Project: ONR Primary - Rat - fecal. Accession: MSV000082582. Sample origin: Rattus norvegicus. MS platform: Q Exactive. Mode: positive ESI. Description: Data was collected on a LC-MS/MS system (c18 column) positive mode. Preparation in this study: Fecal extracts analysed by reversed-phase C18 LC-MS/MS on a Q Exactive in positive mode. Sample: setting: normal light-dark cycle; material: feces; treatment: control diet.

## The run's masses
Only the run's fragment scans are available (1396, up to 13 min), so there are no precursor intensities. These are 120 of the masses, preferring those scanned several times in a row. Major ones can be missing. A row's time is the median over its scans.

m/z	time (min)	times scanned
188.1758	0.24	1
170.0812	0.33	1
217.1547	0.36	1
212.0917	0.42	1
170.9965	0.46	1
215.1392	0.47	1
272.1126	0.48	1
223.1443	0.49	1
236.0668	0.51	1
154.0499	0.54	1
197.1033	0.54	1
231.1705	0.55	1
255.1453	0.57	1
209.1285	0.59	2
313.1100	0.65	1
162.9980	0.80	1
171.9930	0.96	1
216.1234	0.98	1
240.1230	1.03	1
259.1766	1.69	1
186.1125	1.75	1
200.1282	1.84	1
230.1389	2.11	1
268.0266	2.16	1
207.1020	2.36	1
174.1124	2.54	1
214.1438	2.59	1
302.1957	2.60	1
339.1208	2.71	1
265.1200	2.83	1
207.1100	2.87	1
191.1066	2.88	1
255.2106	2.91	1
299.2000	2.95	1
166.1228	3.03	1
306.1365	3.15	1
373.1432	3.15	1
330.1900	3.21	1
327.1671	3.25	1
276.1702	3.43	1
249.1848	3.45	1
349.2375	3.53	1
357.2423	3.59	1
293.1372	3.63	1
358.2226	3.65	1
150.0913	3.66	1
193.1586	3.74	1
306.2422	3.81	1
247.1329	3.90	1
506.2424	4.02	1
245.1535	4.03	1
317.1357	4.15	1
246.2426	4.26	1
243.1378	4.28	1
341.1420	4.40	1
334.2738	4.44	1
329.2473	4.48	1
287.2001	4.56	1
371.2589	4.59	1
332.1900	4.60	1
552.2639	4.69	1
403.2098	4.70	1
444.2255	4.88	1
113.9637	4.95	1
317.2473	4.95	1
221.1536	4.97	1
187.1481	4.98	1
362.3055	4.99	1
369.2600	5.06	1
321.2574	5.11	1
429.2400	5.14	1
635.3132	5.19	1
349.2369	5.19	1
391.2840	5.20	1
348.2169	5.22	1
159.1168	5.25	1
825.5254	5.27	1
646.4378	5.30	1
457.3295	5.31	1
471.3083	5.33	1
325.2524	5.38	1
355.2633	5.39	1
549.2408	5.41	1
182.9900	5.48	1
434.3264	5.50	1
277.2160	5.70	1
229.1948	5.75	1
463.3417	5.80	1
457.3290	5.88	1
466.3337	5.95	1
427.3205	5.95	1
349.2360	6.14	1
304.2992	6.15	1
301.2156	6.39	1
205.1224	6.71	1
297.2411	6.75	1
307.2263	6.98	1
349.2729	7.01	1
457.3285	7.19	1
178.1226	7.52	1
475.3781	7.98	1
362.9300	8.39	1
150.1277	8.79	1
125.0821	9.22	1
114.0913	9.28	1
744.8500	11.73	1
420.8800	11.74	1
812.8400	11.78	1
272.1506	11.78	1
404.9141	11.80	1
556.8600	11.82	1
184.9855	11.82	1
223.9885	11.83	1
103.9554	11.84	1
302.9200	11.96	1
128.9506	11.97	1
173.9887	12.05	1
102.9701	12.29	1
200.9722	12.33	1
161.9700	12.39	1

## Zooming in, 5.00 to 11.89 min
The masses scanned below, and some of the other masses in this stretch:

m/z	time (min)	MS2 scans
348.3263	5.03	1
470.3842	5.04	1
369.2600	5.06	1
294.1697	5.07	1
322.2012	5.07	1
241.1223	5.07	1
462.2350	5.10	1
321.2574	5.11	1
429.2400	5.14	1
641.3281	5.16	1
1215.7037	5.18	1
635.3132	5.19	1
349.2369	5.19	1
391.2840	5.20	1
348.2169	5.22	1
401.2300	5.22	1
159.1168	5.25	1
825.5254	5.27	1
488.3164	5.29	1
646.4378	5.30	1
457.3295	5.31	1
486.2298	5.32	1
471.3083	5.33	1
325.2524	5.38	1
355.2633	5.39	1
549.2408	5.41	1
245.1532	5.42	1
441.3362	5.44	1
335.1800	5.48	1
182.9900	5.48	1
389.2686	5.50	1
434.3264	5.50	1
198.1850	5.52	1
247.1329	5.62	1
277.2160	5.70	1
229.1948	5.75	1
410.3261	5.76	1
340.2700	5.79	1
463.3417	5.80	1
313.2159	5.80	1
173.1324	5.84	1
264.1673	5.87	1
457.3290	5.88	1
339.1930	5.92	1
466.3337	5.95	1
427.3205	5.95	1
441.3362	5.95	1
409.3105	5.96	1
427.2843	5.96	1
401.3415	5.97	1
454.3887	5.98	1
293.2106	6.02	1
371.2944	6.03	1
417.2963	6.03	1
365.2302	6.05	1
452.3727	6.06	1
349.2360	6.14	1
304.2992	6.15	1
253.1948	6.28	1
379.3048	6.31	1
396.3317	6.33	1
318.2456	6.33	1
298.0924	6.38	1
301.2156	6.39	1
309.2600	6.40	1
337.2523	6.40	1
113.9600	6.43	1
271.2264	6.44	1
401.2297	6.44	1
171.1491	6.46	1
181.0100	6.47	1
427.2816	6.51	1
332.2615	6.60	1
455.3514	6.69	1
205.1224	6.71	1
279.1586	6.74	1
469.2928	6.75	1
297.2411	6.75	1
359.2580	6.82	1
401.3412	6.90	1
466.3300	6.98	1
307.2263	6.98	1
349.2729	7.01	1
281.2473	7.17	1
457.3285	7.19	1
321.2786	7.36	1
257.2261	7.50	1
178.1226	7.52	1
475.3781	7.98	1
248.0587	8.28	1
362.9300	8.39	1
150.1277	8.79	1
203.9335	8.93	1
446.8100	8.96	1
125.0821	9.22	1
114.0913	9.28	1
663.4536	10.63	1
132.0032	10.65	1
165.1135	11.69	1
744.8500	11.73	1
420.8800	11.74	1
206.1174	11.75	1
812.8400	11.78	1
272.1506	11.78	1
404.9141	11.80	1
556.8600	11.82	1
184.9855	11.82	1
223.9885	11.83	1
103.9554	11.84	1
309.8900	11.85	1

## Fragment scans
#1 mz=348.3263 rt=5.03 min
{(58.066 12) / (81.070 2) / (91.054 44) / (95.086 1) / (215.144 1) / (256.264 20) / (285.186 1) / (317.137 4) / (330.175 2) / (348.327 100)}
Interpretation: The ion is C23H42NO+.
Peak formulas, by exact mass: 348.327: C23H42NO+ (precursor); 256.264: C16H34NO+ (loss of C7H8); 91.054: C7H7+; 58.066: C3H8N+

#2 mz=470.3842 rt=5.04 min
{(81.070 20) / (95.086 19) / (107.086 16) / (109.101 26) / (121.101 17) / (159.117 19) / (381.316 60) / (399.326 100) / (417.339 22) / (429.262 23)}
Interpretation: C27H52NO5+; most likely C27H48O5 as [M+NH4]+. No structure assigned. Class: Steroids and steroid derivatives.
Peak formulas, by exact mass: 417.339: C27H45O3+ (loss of 2 H2O + NH3); 399.326: C27H43O2+; 381.316: C27H41O+; 159.117: C12H15+; 121.101: C9H13+; 109.101: C8H13+; 107.086: C8H11+; 95.086: C7H11+; 81.070: C6H9+
Chance of each structure for C27H48O5 [M+NH4]+: 5beta-Bufol, CC(CCCC(C)(O)CO)C1CCC2C3C(O)CC4CC(O)CCC4(C)C3CC(O)C12C: 0.09; 5alpha-cholestan-3beta,6alpha,8beta,15alpha,24S-triol, CC(C)C(O)CCC(C)C1CC(O)C2C1(C)CCC1C3(C)CCC(O)CC3C(O)CC12O: 0.06; none of these: 0.85

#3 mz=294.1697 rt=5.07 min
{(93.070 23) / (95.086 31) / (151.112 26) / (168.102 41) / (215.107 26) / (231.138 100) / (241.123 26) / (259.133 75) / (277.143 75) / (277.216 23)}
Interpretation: The ion is C16H24NO4+.
Peak formulas, by exact mass: 277.143: C16H21O4+ (loss of NH3); 259.133: C16H19O3+ (loss of H2O + NH3); 241.123: C16H17O2+ (loss of 2 H2O + NH3); 231.138: C15H19O2+ (loss of CH5NO2); 215.107: C14H15O2+; 168.102: C9H14NO2+ (loss of C7H10O2); 151.112: C10H15O+ (loss of C6H9NO3); 95.086: C7H11+ (loss of C9H13NO4); 93.070: C7H9+

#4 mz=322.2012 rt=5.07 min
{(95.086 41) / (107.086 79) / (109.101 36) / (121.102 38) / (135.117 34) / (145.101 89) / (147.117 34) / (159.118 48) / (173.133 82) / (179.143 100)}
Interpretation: The ion is C18H28NO4+.
Peak formulas, by exact mass: 179.143: C12H19O+ (loss of C6H9NO3); 173.133: C13H17+ (loss of C5H11NO4); 159.118: C12H15+ (loss of C6H13NO4); 147.117: C11H15+ (loss of C7H13NO4); 145.101: C11H13+ (loss of C7H15NO4); 135.117: C10H15+ (loss of C8H13NO4); 121.102: C9H13+; 109.101: C8H13+; 107.086: C8H11+; 95.086: C7H11+

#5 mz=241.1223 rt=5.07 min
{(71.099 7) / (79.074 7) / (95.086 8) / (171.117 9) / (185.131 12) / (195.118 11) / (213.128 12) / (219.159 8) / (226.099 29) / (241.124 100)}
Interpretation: The ion is C16H17O2+.
Peak formulas, by exact mass: 241.124: C16H17O2+ (precursor); 226.099: C15H14O2+•; 213.128: C15H17O+ (loss of CO); 195.118: C15H15+ (loss of CH2O2); 171.117: C13H15+ (loss of C3H2O2); 95.086: C7H11+ (loss of C9H6O2)
Chance of each structure for C16H16O2 [M+H]+: CC1=CC(=C2C=C(C)C(=O)C(C)=C2)C=C(C)C1=O: 0.24; C=CC=CC1=C(C)C(=O)C(C=C)=C(C=CC)C1=O: 0.04; none of these: 0.72

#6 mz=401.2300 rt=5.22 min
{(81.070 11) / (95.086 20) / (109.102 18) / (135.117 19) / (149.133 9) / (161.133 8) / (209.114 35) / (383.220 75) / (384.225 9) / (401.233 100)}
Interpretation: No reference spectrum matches. Formula candidates: C22H34NaO5+, score 0.76; C22H32F3O3+, score 0.15. If right, neutral C22H34O5, [M+Na]+. Assuming C22H34NaO5+: fragments: 383.220 C22H32NaO4+, 209.114 C10H18NaO3+, 161.133 C12H17+, 149.133 C11H17+, 135.117 C10H15+, 109.102 C8H13+, 95.086 C7H11+, 81.070 C6H9+. Precursor loses H2O to 383.220.

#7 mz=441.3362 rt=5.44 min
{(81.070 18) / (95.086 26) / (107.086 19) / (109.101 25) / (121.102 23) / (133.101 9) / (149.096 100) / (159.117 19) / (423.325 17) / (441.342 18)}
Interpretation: Level 3: related to the [M+H-H2O]+ ion of Trametenolic acid, CC(C)=CCCC(C(=O)O)C1CCC2(C)C3=C(CCC12C)C1(C)CCC(O)C(C)(C)C1CC3, with +O -CH2 (+1.9793 Da). That gives C29H45O3+. The formula is firmer than the structure.
Peak formulas, by exact mass: 441.342: C29H45O3+ (precursor); 159.117: C12H15+; 149.096: C10H13O+; 133.101: C10H13+; 121.102: C9H13+; 109.101: C8H13+; 107.086: C8H11+; 95.086: C7H11+; 81.070: C6H9+

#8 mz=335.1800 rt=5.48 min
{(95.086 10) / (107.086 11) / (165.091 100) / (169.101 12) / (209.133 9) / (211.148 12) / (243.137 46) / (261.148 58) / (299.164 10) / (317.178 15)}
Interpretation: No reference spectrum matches. No formula scored well. Low-mass fragments fit 169.101 C13H13+, 107.086 C8H11+, 95.086 C7H11+.

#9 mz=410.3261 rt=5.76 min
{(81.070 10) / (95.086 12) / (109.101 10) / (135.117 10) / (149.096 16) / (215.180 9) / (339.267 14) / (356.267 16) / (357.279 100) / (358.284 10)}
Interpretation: C24H44NO4+; most likely C24H40O4 as [M+NH4]+. No structure assigned. Class: Steroids and steroid derivatives.
Peak formulas, by exact mass: 357.279: C24H37O2+ (loss of 2 H2O + NH3); 339.267: C24H35O+; 215.180: C16H23+; 149.096: C10H13O+; 135.117: C10H15+; 109.101: C8H13+; 95.086: C7H11+; 81.070: C6H9+

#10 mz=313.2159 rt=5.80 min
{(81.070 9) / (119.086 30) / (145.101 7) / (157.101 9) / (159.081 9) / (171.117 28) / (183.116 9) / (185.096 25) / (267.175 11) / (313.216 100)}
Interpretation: The ion is C21H29O2+.
Peak formulas, by exact mass: 313.216: C21H29O2+ (precursor); 267.175: C19H23O+ (loss of C2H6O); 185.096: C13H13O+ (loss of C8H16O); 183.116: C14H15+ (loss of C7H14O2); 171.117: C13H15+ (loss of C8H14O2); 159.081: C11H11O+ (loss of C10H18O); 157.101: C12H13+ (loss of C9H16O2); 145.101: C11H13+ (loss of C10H16O2); 119.086: C9H11+ (loss of C12H18O2); 81.070: C6H9+

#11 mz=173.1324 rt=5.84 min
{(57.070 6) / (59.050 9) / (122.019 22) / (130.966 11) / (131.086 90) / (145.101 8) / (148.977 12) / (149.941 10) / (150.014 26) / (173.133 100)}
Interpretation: The ion is C13H17+.
Peak formulas, by exact mass: 173.133: C13H17+ (precursor); 145.101: C11H13+ (loss of C2H4); 131.086: C10H11+ (loss of C3H6); 57.070: C4H9+ (loss of C9H8)

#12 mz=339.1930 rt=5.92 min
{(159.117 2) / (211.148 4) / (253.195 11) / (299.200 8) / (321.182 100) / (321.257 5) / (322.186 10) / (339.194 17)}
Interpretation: C20H28NaO3+; most likely C20H28O3 as [M+Na]+. No structure assigned.
Peak formulas, by exact mass: 339.194: C20H28NaO3+ (precursor); 321.182: C20H26NaO2+ (loss of H2O); 299.200: C20H27O2+ (loss of HNaO); 253.195: C19H25+ (loss of CH3NaO3); 211.148: C16H19+ (loss of C4H9NaO3)
Chance of each structure for C20H28O3 [M+Na]+: CC(C)(O)c1ccc2c(c1)CCC1C(C)(C(=O)O)CCCC21C: 0.47; CC(C)c1ccc2c(c1)C(O)CC1C(C)(C(=O)O)CCCC21C: 0.10; none of these: 0.43

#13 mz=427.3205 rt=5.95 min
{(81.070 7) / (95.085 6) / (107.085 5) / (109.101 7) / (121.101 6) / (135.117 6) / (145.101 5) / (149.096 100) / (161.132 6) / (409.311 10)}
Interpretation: The ion is C28H43O3+.
Peak formulas, by exact mass: 409.311: C28H41O2+ (loss of H2O); 161.132: C12H17+; 149.096: C10H13O+; 145.101: C11H13+; 135.117: C10H15+; 121.101: C9H13+; 109.101: C8H13+; 107.085: C8H11+; 95.085: C7H11+; 81.070: C6H9+

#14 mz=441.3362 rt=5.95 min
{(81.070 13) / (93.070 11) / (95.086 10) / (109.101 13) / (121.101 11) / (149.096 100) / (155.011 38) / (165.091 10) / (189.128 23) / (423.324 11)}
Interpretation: The ion is C29H45O3+.
Peak formulas, by exact mass: 189.128: C13H17O+; 165.091: C10H13O2+; 149.096: C10H13O+; 121.101: C9H13+; 109.101: C8H13+; 95.086: C7H11+; 93.070: C7H9+; 81.070: C6H9+
Chance of each structure: 13'-hydroxy-alpha-tocotrienol, CC(=CCCC(C)=CCCC(C)=CCCC1(C)CCc2c(C)c(O)c(C)c(C)c2O1)CO as [M+H]+: 0.10; CC(C)C1=C2C3CCC4C(C)(CCC5C(C)(C)C(O)CCC54C)C3CCC2(C=O)CC1=O as [M+H]+: 0.06; CC(=CCCC(C)=CCCC(C)=CCCC(C)(O)CCc1c(C)c(O)c(C)c(C)c1O)CO as [M+H-H2O]+: 0.04; CC1C(=O)CCC2C3(C)CCC4CC5CC(C)(C)CCC5(C)CC4(C)C3C(=O)CC12C=O as [M+H]+: 0.03; none of these: 0.77

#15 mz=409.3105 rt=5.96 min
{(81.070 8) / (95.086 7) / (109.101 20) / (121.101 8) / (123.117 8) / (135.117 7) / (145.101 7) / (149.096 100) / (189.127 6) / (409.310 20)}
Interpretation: The ion is C28H41O2+. This ion alone may not settle the call.
Peak formulas, by exact mass: 409.310: C28H41O2+ (precursor); 189.127: C13H17O+; 149.096: C10H13O+; 145.101: C11H13+; 135.117: C10H15+; 123.117: C9H15+; 121.101: C9H13+; 109.101: C8H13+; 95.086: C7H11+; 81.070: C6H9+

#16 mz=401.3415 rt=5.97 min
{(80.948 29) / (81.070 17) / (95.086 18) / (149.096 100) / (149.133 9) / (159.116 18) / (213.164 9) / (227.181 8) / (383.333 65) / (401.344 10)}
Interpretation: The ion is C27H45O2+.
Peak formulas, by exact mass: 401.344: C27H45O2+ (precursor); 383.333: C27H43O+ (loss of H2O); 213.164: C16H21+ (loss of C11H24O2); 159.116: C12H15+; 149.133: C11H17+; 149.096: C10H13O+; 95.086: C7H11+; 81.070: C6H9+
Chance of each structure for C27H44O2 [M+H]+: 25-Hydroxytachysterol 3, CC1=C(C=CC2=CCCC3(C)C2CCC3C(C)CCCC(C)(C)O)CC(O)CC1: 0.08; cholesta-5,7-dien-3beta,25-diol, CC(CCCC(C)(C)O)C1CCC2C3=CC=C4CC(O)CCC4(C)C3CCC21C: 0.06; 27alpha-Hydroxy-8-dehydrocholesterol, CC(CO)CCCC(C)C1CCC2C3=C(CCC21C)C1(C)CCC(O)CC1=CC3: 0.05; none of these: 0.81

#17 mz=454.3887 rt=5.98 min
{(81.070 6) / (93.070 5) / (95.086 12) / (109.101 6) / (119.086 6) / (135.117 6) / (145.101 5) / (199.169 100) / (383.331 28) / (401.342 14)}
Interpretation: [M+NH4]+ of C27H48O4; a weak lead is 5beta-cholestane-3alpha,7alpha,12alpha,26-tetrol, CC(CO)CCCC(C)C1CCC2C3C(O)CC4CC(O)CCC4(C)C3CC(O)C12C or something close to it.
Peak formulas, by exact mass: 401.342: C27H45O2+ (loss of 2 H2O + NH3); 383.331: C27H43O+; 199.169: C12H23O2+; 145.101: C11H13+; 135.117: C10H15+; 119.086: C9H11+; 109.101: C8H13+; 95.086: C7H11+; 93.070: C7H9+; 81.070: C6H9+
Chance of each structure for C27H48O4 [M+NH4]+: 5beta-cholestane-3alpha,7alpha,12alpha,26-tetrol, CC(CO)CCCC(C)C1CCC2C3C(O)CC4CC(O)CCC4(C)C3CC(O)C12C: 0.15; 5beta-Cholestane-3alpha,7alpha,12alpha,23-tetrol, CC(C)CC(O)CC(C)C1CCC2C3C(O)CC4CC(O)CCC4(C)C3CC(O)C12C: 0.06; 5beta-cholestane-3alpha,7alpha,12alpha,24-tetrol, CC(C)C(O)CCC(C)C1CCC2C3C(O)CC4CC(O)CCC4(C)C3CC(O)C12C: 0.05; CCC1C(O)C2C(CC(O)C3(C)C(C(C)CC(C)CO)CCC23)C2(C)CCC(O)CC12: 0.04; Cholestane-3,7,12,25-tetrol, CC(CCCC(C)(C)O)C1CCC2C3C(O)CC4CC(O)CCC4(C)C3CC(O)C12C: 0.03; none of these: 0.67

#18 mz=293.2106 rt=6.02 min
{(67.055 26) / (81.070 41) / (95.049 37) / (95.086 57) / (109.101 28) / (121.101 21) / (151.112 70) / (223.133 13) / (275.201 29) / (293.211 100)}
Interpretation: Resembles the [M+H]+ spectrum of FA 18:3 (m/z 279.2319); the precursor differs by +O -H2. Ion C18H29O3+, neutral C18H28O3. The formula is firmer than the structure.
Peak formulas, by exact mass: 293.211: C18H29O3+ (precursor); 275.201: C18H27O2+ (loss of H2O); 223.133: C13H19O3+ (loss of C5H10); 151.112: C10H15O+ (loss of C8H14O2); 121.101: C9H13+ (loss of C9H16O3); 109.101: C8H13+ (loss of C10H16O3); 95.086: C7H11+ (loss of C11H18O3); 95.049: C6H7O+ (loss of C12H22O2); 81.070: C6H9+; 67.055: C5H7+

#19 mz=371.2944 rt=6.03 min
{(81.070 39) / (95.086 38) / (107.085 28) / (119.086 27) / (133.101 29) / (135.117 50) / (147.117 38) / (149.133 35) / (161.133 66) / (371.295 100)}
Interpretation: The ion is C25H39O2+.
Peak formulas, by exact mass: 371.295: C25H39O2+ (precursor); 161.133: C12H17+; 149.133: C11H17+; 147.117: C11H15+; 135.117: C10H15+; 133.101: C10H13+; 119.086: C9H11+; 107.085: C8H11+; 95.086: C7H11+; 81.070: C6H9+

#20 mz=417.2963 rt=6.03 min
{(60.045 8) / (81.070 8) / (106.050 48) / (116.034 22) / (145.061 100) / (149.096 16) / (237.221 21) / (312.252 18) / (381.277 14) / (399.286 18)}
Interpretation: C21H41N2O6+; most likely C21H40N2O6 as [M+H]+. No structure assigned.
Peak formulas, by exact mass: 399.286: C21H39N2O5+ (loss of H2O); 381.277: C21H37N2O4+ (loss of 2 H2O); 237.221: C16H29O+ (loss of C5H12N2O5); 149.096: C10H13O+; 145.061: C5H9N2O3+; 116.034: C4H6NO3+; 106.050: C3H8NO3+; 81.070: C6H9+; 60.045: C2H6NO+
Chance of each structure for C21H40N2O6 [M+H]+: CCCCCCCCCCCCCC(O)CC(=O)NCC(=O)NC(CO)C(=O)O (in silico): 0.15; CC(C)CCCCCCCCCCC(O)CC(=O)NCC(=O)NC(CO)C(=O)O (in silico): 0.06; none of these: 0.79

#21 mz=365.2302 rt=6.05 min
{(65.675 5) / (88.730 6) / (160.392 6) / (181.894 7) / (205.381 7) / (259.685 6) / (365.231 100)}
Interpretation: The ion is C19H34NaO5+. This ion alone may not settle the call.

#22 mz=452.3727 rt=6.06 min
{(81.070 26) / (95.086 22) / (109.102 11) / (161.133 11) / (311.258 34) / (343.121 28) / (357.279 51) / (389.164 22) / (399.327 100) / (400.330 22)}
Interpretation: C27H50NO4+; most likely C27H46O4 as [M+NH4]+. No structure assigned.
Peak formulas, by exact mass: 399.327: C27H43O2+ (loss of 2 H2O + NH3); 357.279: C24H37O2+; 311.258: C19H35O3+ (loss of C8H15NO); 161.133: C12H17+; 109.102: C8H13+; 95.086: C7H11+; 81.070: C6H9+
Chance of each structure for C27H46O4 [M+NH4]+: 3beta,7beta-Dihydroxy-5beta-cholestan-26-oic acid, CC(CCCC(C)C1CCC2C3C(O)CC4CC(O)CCC4(C)C3CCC12C)C(=O)O: 0.19; CC(CCC(O)C(C)(C)O)C1CCC2C3CC=C4CC(O)CC(O)C4(C)C3CCC12C: 0.06; none of these: 0.75

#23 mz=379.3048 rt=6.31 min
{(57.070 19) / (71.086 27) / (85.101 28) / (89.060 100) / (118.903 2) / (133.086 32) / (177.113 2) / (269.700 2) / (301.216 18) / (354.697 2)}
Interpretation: [M+H]+ of C20H42O6; a weak lead is 2-[2-[2-[2-(2-decoxyethoxy)ethoxy]ethoxy]ethoxy]ethanol, CCCCCCCCCCOCCOCCOCCOCCOCCO or something close to it.
Peak formulas, by exact mass: 133.086: C6H13O3+; 89.060: C4H9O2+; 85.101: C6H13+; 71.086: C5H11+; 57.070: C4H9+

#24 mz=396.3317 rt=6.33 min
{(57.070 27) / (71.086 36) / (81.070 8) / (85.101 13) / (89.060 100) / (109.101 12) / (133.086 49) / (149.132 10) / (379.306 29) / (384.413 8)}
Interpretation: Comes out with scan 23, and together they fit one molecule, C20H42O6, as [M+H]+ there and [M+NH4]+ here. So this ion is probably C20H46NO6+.
Peak formulas, by exact mass: 379.306: C20H43O6+ (loss of NH3); 149.132: C11H17+; 133.086: C6H13O3+; 109.101: C8H13+; 89.060: C4H9O2+; 85.101: C6H13+; 81.070: C6H9+; 71.086: C5H11+; 57.070: C4H9+
Chance of each structure for C20H42O6 [M+NH4]+: 2-[2-[2-[2-(2-decoxyethoxy)ethoxy]ethoxy]ethoxy]ethanol, CCCCCCCCCCOCCOCCOCCOCCOCCO: 0.42; CCCCCCC(C)CCOCCOCCOCCOCCOCCO: 0.03; none of these: 0.55

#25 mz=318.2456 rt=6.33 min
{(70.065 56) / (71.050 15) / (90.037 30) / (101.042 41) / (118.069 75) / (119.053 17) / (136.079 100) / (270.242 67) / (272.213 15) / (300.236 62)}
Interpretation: C17H36NO2S+; most likely C17H35NO2S as [M+H]+. No structure assigned.
Peak formulas, by exact mass: 300.236: C17H34NOS+ (loss of H2O); 270.242: C16H32NO2+ (loss of CH4S); 136.079: C5H14NOS+ (loss of C12H22O); 119.053: C5H11OS+ (loss of C12H25NO); 118.069: C5H12NS+; 101.042: C5H9S+; 90.037: C3H8NS+; 71.050: C4H7O+; 70.065: C4H8N+
Chance of each structure for C17H35NO2S [M+H]+: N-(1-hydroxy-4-methylsulfanylbutan-2-yl)dodecanamide, CCCCCCCCCCCC(=O)NC(CO)CCSC: 0.23; none of these: 0.77

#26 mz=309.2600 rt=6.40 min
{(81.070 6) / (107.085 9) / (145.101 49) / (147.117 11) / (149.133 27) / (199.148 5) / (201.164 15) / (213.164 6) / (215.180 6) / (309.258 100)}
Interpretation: Best ion formula, uncertain: C23H33+.
Peak formulas, by exact mass: 309.258: C23H33+ (precursor); 215.180: C16H23+ (loss of C7H10); 213.164: C16H21+ (loss of C7H12); 201.164: C15H21+ (loss of C8H12); 199.148: C15H19+ (loss of C8H14); 149.133: C11H17+ (loss of C12H16); 147.117: C11H15+ (loss of C12H18); 145.101: C11H13+ (loss of C12H20); 107.085: C8H11+; 81.070: C6H9+

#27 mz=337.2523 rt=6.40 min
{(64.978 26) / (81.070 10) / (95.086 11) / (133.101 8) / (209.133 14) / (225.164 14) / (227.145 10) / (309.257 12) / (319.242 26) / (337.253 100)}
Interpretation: Best ion formula, uncertain: C24H33O+. This scan alone may not settle the call.
Peak formulas, by exact mass: 337.253: C24H33O+ (precursor); 319.242: C24H31+ (loss of H2O); 309.257: C23H33+ (loss of CO); 225.164: C17H21+ (loss of C7H12O); 209.133: C16H17+ (loss of C8H16O); 133.101: C10H13+; 95.086: C7H11+; 81.070: C6H9+

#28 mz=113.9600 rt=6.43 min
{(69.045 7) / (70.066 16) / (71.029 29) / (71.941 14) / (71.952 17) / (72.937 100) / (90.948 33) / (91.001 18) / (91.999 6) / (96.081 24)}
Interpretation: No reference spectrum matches. No formula scored well.

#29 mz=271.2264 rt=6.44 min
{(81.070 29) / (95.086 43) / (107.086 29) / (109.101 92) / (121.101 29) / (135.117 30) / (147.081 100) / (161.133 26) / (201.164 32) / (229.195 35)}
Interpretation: Best ion formula, uncertain: C16H31O3+.
Peak formulas, by exact mass: 201.164: C15H21+; 135.117: C10H15+; 121.101: C9H13+; 109.101: C8H13+ (loss of C8H18O3); 107.086: C8H11+; 95.086: C7H11+ (loss of C9H20O3); 81.070: C6H9+ (loss of C10H22O3)
Chance of each structure for C16H30O3 [M+H]+: CC1(O)CCC2C(C)(C)C(O)CCC2(C)C1CCO: 0.28; Drimane-3,8,11,12-tetraol, CC1(CO)CCC2C(C)(C)C(O)CCC2(C)C1CO: 0.10; CC1(C)CCCC2(C)C1C(O)CC(C)(O)C2CCO: 0.08; none of these: 0.54

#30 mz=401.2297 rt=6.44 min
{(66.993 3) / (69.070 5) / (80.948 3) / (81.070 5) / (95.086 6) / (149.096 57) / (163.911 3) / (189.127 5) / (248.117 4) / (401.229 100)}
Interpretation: C22H34NaO5+; most likely C22H34O5 as [M+Na]+. No structure assigned. Class: Steroids and steroid derivatives. This scan alone may not settle the call.
Peak formulas, by exact mass: 401.229: C22H34NaO5+ (precursor); 189.127: C13H17O+; 149.096: C10H13O+; 95.086: C7H11+; 81.070: C6H9+; 69.070: C5H9+

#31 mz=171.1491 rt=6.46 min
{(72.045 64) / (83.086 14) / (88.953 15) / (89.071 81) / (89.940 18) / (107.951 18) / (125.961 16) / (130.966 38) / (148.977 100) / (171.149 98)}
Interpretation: Best ion formula, uncertain: C9H19N2O+.

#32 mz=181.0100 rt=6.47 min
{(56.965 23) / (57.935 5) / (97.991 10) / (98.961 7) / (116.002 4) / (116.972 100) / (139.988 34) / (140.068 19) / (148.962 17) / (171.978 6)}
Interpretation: Likely inorganic or metal-containing ion.

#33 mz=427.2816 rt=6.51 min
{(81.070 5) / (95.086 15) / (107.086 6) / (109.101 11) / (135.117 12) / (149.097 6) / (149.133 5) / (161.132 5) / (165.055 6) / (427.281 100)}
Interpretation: Best ion formula, uncertain: C25H40NaO4+.
Peak formulas, by exact mass: 427.281: C25H40NaO4+ (precursor); 165.055: C9H9O3+; 161.132: C12H17+; 149.133: C11H17+; 149.097: C10H13O+; 135.117: C10H15+; 109.101: C8H13+; 107.086: C8H11+; 95.086: C7H11+; 81.070: C6H9+

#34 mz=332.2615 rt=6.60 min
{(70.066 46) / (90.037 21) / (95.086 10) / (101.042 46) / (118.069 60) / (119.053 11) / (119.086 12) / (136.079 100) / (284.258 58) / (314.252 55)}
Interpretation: C18H38NO2S+; most likely C18H37NO2S as [M+H]+. No structure assigned.
Peak formulas, by exact mass: 314.252: C18H36NOS+ (loss of H2O); 284.258: C17H34NO2+ (loss of CH4S); 136.079: C5H14NOS+ (loss of C13H24O); 119.086: C9H11+; 119.053: C5H11OS+; 118.069: C5H12NS+; 101.042: C5H9S+; 95.086: C7H11+; 90.037: C3H8NS+; 70.066: C4H8N+

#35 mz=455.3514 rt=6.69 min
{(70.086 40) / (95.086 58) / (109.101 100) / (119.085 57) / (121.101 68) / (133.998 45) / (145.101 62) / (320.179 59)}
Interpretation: The ion is C30H47O3+.
Peak formulas, by exact mass: 145.101: C11H13+; 121.101: C9H13+; 119.085: C9H11+; 109.101: C8H13+; 95.086: C7H11+

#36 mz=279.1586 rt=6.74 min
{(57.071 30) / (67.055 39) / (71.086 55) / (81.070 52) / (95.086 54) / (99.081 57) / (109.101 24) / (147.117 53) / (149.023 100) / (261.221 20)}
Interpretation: C16H23O4+; most likely C16H22O4 as [M+H]+. No structure assigned.
Peak formulas, by exact mass: 149.023: C8H5O3+ (loss of C8H18O); 147.117: C11H15+ (loss of C5H8O4); 109.101: C8H13+ (loss of C8H10O4); 99.081: C6H11O+ (loss of C10H12O3); 95.086: C7H11+ (loss of C9H12O4); 81.070: C6H9+ (loss of C10H14O4); 71.086: C5H11+; 67.055: C5H7+; 57.071: C4H9+

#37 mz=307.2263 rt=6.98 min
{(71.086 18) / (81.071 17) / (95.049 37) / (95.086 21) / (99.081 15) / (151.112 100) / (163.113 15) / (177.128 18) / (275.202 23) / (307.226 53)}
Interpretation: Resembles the [M+H]+ spectrum of FA 18:3;O (m/z 295.2268); the precursor differs by +C. That gives C19H30O3 ([M+H]+). The scaffold is a hypothesis.
Peak formulas, by exact mass: 307.226: C19H31O3+ (precursor); 177.128: C12H17O+ (loss of C7H14O2); 163.113: C11H15O+ (loss of C8H16O2); 151.112: C10H15O+ (loss of C9H16O2); 99.081: C6H11O+; 95.086: C7H11+; 95.049: C6H7O+; 81.071: C6H9+; 71.086: C5H11+

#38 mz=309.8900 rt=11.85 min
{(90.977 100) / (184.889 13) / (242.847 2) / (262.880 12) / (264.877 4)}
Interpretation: Likely inorganic or metal-containing ion.

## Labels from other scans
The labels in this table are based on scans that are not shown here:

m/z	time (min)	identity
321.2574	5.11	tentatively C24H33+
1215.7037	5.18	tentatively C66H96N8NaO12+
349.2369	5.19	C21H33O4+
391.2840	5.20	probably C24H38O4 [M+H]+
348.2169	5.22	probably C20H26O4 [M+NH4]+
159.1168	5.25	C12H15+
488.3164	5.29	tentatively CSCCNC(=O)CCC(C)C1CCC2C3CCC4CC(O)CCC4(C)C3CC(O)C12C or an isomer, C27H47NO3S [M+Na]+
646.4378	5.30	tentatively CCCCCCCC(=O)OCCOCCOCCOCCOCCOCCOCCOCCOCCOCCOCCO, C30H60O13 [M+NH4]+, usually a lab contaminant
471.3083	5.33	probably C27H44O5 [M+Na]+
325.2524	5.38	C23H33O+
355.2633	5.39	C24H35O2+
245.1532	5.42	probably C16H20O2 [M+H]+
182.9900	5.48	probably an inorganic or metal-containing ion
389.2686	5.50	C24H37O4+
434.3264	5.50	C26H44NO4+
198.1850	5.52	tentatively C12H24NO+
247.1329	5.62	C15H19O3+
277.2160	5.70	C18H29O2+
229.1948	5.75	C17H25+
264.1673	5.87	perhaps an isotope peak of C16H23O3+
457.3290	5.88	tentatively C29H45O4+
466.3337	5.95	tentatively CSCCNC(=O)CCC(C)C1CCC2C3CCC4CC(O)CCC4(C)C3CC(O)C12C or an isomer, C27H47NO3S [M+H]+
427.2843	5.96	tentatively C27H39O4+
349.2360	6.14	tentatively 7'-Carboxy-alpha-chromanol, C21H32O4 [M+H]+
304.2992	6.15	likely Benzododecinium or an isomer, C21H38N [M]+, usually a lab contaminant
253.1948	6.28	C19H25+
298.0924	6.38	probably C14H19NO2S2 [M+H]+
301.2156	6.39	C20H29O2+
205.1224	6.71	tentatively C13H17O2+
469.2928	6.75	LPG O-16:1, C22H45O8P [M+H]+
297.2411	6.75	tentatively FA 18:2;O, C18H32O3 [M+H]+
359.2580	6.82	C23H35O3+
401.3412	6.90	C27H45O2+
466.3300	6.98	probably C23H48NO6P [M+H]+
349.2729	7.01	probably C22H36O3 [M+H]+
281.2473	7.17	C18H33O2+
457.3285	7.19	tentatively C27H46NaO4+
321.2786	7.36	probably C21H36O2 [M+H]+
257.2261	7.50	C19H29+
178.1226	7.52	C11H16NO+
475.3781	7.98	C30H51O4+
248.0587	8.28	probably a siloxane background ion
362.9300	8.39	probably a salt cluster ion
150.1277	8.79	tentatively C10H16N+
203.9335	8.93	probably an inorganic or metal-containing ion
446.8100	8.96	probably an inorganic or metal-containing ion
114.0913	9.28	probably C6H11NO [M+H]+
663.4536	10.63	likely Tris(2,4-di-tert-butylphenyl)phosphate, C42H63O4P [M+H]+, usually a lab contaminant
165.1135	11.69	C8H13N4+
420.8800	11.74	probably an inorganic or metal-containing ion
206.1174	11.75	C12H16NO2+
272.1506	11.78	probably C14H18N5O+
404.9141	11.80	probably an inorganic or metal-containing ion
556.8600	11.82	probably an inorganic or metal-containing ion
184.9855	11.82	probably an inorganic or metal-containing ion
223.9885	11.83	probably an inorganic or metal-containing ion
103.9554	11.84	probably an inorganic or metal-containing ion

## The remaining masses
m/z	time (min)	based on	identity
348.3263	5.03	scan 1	C23H42NO+
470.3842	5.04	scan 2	probably C27H48O5 [M+NH4]+
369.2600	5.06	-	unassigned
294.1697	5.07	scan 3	C16H24NO4+
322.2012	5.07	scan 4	C18H28NO4+
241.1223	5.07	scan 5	C16H17O2+
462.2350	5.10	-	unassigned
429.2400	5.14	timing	probably [M+K]+ of the molecule that gives 391.2840 (C24H38O4)
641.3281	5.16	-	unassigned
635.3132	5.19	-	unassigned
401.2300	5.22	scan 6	unassigned
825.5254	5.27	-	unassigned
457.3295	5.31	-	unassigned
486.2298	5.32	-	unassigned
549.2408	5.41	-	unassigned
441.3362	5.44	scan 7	C29H45O3+
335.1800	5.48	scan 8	unassigned
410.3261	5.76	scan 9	probably C24H40O4 [M+NH4]+
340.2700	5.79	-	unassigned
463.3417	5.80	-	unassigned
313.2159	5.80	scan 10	C21H29O2+
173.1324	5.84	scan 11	C13H17+
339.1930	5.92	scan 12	probably C20H28O3 [M+Na]+
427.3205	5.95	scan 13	C28H43O3+
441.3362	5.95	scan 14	C29H45O3+
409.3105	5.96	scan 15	probably C28H41O2+
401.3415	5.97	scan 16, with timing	probably [M+H-2H2O]+ of the molecule that gives 454.3887 (C27H48O4)
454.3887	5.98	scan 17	tentatively 5beta-cholestane-3alpha,7alpha,12alpha,26-tetrol or an isomer, C27H48O4 [M+NH4]+
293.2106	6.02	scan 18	probably C18H28O3 [M+H]+
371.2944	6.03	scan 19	C25H39O2+
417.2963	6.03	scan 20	probably C21H40N2O6 [M+H]+
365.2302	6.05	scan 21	probably C19H34NaO5+
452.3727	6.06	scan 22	probably C27H46O4 [M+NH4]+
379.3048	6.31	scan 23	tentatively 2-[2-[2-[2-(2-decoxyethoxy)ethoxy]ethoxy]ethoxy]ethanol or an isomer, C20H42O6 [M+H]+, usually a lab contaminant
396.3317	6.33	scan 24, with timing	probably [M+NH4]+ of the molecule that gives 379.3048 (C20H42O6), usually a lab contaminant
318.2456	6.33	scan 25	probably C17H35NO2S [M+H]+
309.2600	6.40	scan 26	tentatively C23H33+
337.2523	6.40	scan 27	tentatively C24H33O+
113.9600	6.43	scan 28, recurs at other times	unassigned (perhaps background, or a peak's tail)
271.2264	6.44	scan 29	tentatively C16H31O3+
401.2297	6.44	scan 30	probably C22H34O5 [M+Na]+
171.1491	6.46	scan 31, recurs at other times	tentatively C9H19N2O+ (perhaps background, or a peak's tail)
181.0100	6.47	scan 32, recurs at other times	probably an inorganic or metal-containing ion (perhaps background, or a peak's tail)
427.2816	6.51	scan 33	tentatively C25H40NaO4+
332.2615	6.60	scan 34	probably C18H37NO2S [M+H]+
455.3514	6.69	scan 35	C30H47O3+
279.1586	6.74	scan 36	probably C16H22O4 [M+H]+
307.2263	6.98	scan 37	probably C19H30O3 [M+H]+
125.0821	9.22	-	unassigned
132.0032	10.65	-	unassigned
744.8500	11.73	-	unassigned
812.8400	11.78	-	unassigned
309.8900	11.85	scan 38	probably an inorganic or metal-containing ion

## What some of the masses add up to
- At 5.20 min, 2 masses probably come from one molecule, C24H38O4: 391.2840 [M+H]+ and 429.2400 [M+K]+.
- At 5.98 min, 2 masses probably come from one molecule, tentatively 5beta-cholestane-3alpha,7alpha,12alpha,26-tetrol or an isomer (C27H48O4): 454.3887 [M+NH4]+ and 401.3415 [M+H-2H2O]+.
- At 6.31 min, 2 masses probably come from one molecule, tentatively 2-[2-[2-[2-(2-decoxyethoxy)ethoxy]ethoxy]ethoxy]ethanol or an isomer (C20H42O6), usually a lab contaminant: 379.3048 [M+H]+ and 396.3317 [M+NH4]+.